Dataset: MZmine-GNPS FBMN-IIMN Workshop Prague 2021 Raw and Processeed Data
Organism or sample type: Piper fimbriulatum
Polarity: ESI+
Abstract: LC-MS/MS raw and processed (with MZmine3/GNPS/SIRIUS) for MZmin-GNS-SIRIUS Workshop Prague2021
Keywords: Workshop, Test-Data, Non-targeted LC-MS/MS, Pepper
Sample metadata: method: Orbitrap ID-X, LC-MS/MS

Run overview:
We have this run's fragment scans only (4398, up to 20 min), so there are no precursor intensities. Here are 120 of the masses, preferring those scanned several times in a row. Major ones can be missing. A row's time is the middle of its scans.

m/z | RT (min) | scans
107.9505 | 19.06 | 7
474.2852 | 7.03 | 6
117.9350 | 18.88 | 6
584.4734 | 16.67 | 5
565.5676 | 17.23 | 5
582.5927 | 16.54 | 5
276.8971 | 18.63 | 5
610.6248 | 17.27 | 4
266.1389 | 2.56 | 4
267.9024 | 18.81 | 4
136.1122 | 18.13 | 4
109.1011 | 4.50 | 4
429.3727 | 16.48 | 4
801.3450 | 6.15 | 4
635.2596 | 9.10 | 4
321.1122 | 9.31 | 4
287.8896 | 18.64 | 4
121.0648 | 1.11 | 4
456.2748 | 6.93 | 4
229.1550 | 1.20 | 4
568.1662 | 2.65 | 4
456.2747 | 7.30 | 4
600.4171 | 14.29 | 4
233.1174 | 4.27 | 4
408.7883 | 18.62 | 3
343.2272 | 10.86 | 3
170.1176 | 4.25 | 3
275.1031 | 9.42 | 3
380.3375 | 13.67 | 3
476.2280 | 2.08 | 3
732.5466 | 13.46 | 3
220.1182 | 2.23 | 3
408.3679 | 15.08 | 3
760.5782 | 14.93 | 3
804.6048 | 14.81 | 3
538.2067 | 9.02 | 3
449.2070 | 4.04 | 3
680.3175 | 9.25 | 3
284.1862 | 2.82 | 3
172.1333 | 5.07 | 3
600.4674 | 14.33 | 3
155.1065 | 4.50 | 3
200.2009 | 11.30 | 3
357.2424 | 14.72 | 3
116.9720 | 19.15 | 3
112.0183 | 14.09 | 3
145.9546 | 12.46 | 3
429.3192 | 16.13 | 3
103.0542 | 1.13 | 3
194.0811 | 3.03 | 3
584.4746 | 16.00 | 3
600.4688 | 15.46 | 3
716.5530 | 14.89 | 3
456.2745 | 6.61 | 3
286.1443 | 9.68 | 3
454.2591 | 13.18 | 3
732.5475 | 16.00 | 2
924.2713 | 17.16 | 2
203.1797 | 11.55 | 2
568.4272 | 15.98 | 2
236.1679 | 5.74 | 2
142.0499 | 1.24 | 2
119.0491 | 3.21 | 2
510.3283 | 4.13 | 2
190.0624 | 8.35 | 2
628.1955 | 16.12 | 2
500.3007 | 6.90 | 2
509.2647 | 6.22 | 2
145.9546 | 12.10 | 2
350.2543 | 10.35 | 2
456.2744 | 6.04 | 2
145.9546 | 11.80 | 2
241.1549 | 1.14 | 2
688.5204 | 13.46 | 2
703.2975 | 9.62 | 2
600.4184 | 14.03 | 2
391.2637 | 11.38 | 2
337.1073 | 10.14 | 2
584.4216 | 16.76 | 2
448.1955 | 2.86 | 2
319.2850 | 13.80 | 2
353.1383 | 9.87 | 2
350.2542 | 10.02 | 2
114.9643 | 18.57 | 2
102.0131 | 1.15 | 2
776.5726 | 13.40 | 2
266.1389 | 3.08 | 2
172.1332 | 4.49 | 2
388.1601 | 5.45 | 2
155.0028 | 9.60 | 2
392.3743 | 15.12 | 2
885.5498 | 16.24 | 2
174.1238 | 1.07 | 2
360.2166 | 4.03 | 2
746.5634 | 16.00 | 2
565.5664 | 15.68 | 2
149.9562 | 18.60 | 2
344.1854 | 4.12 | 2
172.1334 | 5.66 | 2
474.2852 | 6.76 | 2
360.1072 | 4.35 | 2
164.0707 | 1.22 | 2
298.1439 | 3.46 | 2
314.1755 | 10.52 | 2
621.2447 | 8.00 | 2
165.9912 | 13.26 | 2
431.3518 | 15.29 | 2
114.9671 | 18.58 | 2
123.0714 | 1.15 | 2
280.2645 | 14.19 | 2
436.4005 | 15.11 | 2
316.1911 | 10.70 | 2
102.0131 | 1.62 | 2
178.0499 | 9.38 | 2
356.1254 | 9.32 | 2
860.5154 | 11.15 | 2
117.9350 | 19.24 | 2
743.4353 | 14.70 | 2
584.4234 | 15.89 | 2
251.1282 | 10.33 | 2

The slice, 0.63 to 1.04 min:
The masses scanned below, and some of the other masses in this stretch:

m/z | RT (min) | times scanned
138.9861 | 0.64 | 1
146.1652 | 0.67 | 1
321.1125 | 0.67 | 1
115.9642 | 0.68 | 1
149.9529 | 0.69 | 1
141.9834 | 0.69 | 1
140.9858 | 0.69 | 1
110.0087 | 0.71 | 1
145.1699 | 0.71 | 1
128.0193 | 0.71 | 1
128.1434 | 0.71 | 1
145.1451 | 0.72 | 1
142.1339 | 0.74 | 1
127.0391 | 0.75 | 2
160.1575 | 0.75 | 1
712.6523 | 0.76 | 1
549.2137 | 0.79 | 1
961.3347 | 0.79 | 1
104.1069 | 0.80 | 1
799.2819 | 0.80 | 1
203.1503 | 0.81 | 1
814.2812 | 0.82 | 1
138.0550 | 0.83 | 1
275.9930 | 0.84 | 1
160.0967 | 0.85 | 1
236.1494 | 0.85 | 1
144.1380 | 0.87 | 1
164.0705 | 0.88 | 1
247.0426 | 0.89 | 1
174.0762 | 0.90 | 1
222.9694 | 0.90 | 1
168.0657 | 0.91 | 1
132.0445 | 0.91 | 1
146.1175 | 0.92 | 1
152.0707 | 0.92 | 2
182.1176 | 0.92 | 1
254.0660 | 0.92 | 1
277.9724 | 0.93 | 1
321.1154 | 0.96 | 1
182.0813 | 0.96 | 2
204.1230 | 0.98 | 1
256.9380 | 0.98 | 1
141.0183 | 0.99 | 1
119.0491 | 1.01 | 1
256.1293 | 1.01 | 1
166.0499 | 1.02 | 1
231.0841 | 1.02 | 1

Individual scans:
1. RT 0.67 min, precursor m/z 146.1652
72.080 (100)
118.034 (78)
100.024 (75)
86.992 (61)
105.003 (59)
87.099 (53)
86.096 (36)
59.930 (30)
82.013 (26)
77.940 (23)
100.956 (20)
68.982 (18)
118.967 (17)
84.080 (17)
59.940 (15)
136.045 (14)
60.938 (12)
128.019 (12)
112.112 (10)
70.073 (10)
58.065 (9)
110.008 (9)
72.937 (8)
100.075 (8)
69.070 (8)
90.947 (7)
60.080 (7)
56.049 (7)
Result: Tentative composition C7H20N3+. The call may need more than this one scan. Some main peaks are unassigned, so the spectrum may be mixed.

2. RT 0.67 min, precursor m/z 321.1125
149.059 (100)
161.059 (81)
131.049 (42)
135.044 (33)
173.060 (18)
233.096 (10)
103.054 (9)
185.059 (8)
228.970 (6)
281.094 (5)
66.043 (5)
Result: Ion formula C20H17O4+; adduct and structure open.
Assigned peaks: 103.054: C8H7+; 131.049: C9H7O+; 135.044: C8H7O2+; 149.059: C9H9O2+; 161.059: C10H9O2+; 173.060: C11H9O2+; 185.059: C12H9O2+; 233.096: C17H13O+

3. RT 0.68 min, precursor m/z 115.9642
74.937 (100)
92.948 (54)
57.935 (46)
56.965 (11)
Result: Reads as nickel adduct ion (NiC2H4NO+).

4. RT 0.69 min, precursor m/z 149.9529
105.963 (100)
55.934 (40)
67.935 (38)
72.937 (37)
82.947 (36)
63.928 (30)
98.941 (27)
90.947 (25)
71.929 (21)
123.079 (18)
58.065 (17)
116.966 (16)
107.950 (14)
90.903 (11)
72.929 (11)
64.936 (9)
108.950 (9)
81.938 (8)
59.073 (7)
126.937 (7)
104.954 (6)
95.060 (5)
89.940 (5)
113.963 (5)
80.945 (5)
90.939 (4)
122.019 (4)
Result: Neutral losses: CO2 to 105.963.

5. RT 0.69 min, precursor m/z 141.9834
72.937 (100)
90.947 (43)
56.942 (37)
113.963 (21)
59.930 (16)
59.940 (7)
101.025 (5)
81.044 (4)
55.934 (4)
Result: Likely inorganic or metal-containing ion.

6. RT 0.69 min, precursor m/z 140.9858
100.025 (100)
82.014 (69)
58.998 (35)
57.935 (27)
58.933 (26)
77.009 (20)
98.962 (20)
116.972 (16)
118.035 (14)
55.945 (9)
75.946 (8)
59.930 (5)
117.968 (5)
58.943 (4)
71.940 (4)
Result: Reads as magnesium adduct ion (MgC4H5O2S+).

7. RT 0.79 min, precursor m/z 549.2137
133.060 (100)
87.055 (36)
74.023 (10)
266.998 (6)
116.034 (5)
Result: Fragments with one fitting formula: 116.034 C4H6NO3+, 87.055 C3H7N2O+, 74.023 C2H4NO2+. Formula candidates: C19H37N2O16+ 0.33.

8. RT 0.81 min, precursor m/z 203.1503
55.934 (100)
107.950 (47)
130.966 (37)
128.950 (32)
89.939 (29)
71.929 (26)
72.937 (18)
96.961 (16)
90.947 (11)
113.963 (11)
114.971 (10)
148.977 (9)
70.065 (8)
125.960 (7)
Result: Tentative composition C8H19N4O2+. The call may need more than this one scan. Some main peaks are unassigned, so the spectrum may be mixed.

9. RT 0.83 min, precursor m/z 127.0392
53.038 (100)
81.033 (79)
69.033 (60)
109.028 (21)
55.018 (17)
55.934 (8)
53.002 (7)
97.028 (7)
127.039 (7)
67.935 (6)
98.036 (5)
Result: Ion formula C6H7O3+; adduct and structure open.
Assigned peaks: 53.002: C3HO+; 53.038: C4H5+; 55.018: C3H3O+; 69.033: C4H5O+; 81.033: C5H5O+; 97.028: C5H5O2+; 109.028: C6H5O2+; 127.039: C6H7O3+ (precursor)

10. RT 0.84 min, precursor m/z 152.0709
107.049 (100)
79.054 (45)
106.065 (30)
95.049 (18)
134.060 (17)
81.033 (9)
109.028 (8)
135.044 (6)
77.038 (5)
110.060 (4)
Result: Ion formula C8H10NO2+; adduct and structure open.
Assigned peaks: 77.038: C6H5+; 79.054: C6H7+; 81.033: C5H5O+; 95.049: C6H7O+; 106.065: C7H8N+; 107.049: C7H7O+; 109.028: C6H5O2+; 110.060: C6H8NO+; 134.060: C8H8NO+; 135.044: C8H7O2+
Ranked candidates for C8H11NO3 [M+H-H2O]+: Norepinephrine, NCC(O)c1ccc(O)c(O)c1 (35%); 2-(2-amino-1-hydroxyethyl)benzene-1,4-diol, NCC(O)c1cc(O)ccc1O (3%); not listed (62%)

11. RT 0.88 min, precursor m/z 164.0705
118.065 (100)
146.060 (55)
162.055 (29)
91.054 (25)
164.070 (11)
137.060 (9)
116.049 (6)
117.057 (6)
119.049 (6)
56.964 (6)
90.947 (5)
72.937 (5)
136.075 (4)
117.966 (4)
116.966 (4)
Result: Ion formula C9H10NO2+; adduct and structure open.
Assigned peaks: 91.054: C7H7+; 116.049: C8H6N+; 118.065: C8H8N+; 119.049: C8H7O+; 136.075: C8H10NO+; 137.060: C8H9O2+; 146.060: C9H8NO+; 164.070: C9H10NO2+ (precursor)

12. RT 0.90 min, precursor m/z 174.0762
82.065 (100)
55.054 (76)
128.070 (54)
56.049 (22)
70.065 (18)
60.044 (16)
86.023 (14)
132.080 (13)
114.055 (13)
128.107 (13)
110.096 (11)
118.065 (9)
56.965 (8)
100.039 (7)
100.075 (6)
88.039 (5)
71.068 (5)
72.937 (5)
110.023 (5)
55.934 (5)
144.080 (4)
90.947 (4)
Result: C7H12NO4+; most likely C7H11NO4 as [M+H]+. No structure assigned.
Assigned peaks: 55.054: C4H7+; 56.049: C3H6N+; 60.044: C2H6NO+; 70.065: C4H8N+; 82.065: C5H8N+; 86.023: C3H4NO2+; 88.039: C3H6NO2+; 100.039: C4H6NO2+; 100.075: C5H10NO+; 110.023: C5H4NO2+; 114.055: C5H8NO2+; 128.070: C6H10NO2+

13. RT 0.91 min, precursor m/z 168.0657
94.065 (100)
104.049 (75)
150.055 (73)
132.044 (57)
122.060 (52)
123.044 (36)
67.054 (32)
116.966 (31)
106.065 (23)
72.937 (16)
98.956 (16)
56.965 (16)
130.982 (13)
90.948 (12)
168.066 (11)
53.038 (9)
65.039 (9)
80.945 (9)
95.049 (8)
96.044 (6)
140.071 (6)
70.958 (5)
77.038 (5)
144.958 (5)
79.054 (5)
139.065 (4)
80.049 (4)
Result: C8H10NO3+; most likely C8H9NO3 as [M+H]+. No structure assigned.
Assigned peaks: 53.038: C4H5+; 65.039: C5H5+; 67.054: C5H7+; 77.038: C6H5+; 79.054: C6H7+; 80.049: C5H6N+; 94.065: C6H8N+; 95.049: C6H7O+; 96.044: C5H6NO+; 104.049: C7H6N+; 106.065: C7H8N+; 122.060: C7H8NO+; 123.044: C7H7O2+; 132.044: C8H6NO+; 140.071: C7H10NO2+; 150.055: C8H8NO2+; 168.066: C8H10NO3+ (precursor)
Ranked candidates for C8H9NO3 [M+H]+: 2-Amino-1-(3,4-dihydroxyphenyl)ethanone, NCC(=O)c1ccc(O)c(O)c1 (6%); 3,5,6-trihydroxyindoline, Oc1cc2c(cc1O)C(O)CN2 (4%); 2-[(3S,4S)-3,4-dihydroxy-6-oxocyclohexen-1-yl]acetonitrile, N#CCC1=CC(O)C(O)CC1=O (4%); not listed (86%)

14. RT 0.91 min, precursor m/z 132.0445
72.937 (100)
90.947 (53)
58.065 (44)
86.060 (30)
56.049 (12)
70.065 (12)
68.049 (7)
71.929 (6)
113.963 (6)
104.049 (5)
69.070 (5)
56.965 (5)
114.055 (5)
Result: Elutes with scan 13, and together they fit one molecule, C8H9NO3, as [M+H]+ there and [M+H-2H2O]+ here. So this ion is probably C8H6NO+.

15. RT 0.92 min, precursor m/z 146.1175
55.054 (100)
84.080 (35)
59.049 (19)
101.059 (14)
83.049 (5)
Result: Ion formula C7H16NO2+; adduct and structure open.
Assigned peaks: 55.054: C4H7+; 59.049: C3H7O+; 83.049: C5H7O+; 84.080: C5H10N+; 101.059: C5H9O2+

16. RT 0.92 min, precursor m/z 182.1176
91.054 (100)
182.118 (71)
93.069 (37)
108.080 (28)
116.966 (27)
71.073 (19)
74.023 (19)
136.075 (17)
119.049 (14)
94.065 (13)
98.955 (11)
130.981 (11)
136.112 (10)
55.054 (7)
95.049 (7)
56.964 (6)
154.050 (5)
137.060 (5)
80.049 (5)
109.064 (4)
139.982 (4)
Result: Ion formula C10H16NO2+; adduct and structure open.
Assigned peaks: 55.054: C4H7+; 74.023: C2H4NO2+; 80.049: C5H6N+; 91.054: C7H7+; 93.069: C7H9+; 94.065: C6H8N+; 95.049: C6H7O+; 108.080: C7H10N+; 109.064: C7H9O+; 119.049: C8H7O+; 136.075: C8H10NO+; 136.112: C9H14N+; 137.060: C8H9O2+; 182.118: C10H16NO2+ (precursor)

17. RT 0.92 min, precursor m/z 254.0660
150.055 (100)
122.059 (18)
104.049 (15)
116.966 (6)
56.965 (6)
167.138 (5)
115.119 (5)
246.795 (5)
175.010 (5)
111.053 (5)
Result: C11H12NO6+; most likely C11H11NO6 as [M+H]+. No structure assigned.
Assigned peaks: 104.049: C7H6N+; 122.059: C7H8NO+; 150.055: C8H8NO2+
Ranked candidates for C11H11NO6 [M+H]+: 4-[bis(carboxymethyl)amino]benzoic acid, O=C(O)CN(CC(=O)O)c1ccc(C(=O)O)cc1 (12%); 2-[bis(carboxymethyl)amino]benzoic acid, O=C(O)CN(CC(=O)O)c1ccccc1C(=O)O (8%); not listed (80%)

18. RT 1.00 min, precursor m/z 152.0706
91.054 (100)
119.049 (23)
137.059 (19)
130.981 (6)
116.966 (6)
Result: Ion formula C8H10NO2+; adduct and structure open.
Assigned peaks: 91.054: C7H7+

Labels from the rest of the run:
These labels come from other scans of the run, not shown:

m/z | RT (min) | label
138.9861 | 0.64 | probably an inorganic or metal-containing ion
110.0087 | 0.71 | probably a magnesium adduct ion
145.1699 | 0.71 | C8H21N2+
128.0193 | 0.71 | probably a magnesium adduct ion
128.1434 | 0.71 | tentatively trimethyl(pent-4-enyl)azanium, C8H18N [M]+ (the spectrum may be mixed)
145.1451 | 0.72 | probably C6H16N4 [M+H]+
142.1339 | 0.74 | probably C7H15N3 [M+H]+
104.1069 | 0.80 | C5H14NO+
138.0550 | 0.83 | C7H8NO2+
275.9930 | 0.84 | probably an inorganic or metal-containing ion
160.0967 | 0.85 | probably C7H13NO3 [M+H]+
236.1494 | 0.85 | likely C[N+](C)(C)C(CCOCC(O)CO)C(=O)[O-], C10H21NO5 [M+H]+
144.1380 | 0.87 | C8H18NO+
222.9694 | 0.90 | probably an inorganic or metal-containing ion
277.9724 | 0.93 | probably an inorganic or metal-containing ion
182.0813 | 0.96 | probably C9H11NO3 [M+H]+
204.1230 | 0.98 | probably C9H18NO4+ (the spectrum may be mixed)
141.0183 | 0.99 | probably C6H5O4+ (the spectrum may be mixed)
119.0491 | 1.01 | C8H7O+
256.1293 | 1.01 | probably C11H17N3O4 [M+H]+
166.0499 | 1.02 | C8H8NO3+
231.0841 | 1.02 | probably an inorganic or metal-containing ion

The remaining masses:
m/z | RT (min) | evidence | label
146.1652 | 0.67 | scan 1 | tentatively C7H20N3+ (the spectrum may be mixed)
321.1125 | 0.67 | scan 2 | C20H17O4+
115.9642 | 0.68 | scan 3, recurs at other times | probably a nickel adduct ion (perhaps background, or a peak's tail)
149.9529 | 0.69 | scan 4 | unknown
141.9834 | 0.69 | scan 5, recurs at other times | probably an inorganic or metal-containing ion (perhaps background, or a peak's tail)
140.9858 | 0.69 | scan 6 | probably a magnesium adduct ion
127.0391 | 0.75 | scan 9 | C6H7O3+
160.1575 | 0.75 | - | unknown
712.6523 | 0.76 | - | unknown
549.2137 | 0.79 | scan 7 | unknown
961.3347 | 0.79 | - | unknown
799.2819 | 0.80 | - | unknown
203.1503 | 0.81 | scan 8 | tentatively C8H19N4O2+ (the spectrum may be mixed)
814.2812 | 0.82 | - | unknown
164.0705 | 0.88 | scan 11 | C9H10NO2+
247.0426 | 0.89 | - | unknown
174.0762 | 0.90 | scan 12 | probably C7H11NO4 [M+H]+
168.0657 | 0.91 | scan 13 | probably C8H9NO3 [M+H]+
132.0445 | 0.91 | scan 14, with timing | probably [M+H-2H2O]+ of the molecule that gives 168.0657 (C8H9NO3)
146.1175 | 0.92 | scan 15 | C7H16NO2+
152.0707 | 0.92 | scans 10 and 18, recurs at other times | C8H10NO2+ (perhaps background, or a peak's tail)
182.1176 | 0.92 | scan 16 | C10H16NO2+
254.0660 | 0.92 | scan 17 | probably C11H11NO6 [M+H]+
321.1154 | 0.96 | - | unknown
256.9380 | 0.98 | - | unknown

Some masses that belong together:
- At 0.91 min, 2 masses probably come from one molecule, C8H9NO3: 168.0657 [M+H]+ and 132.0445 [M+H-2H2O]+.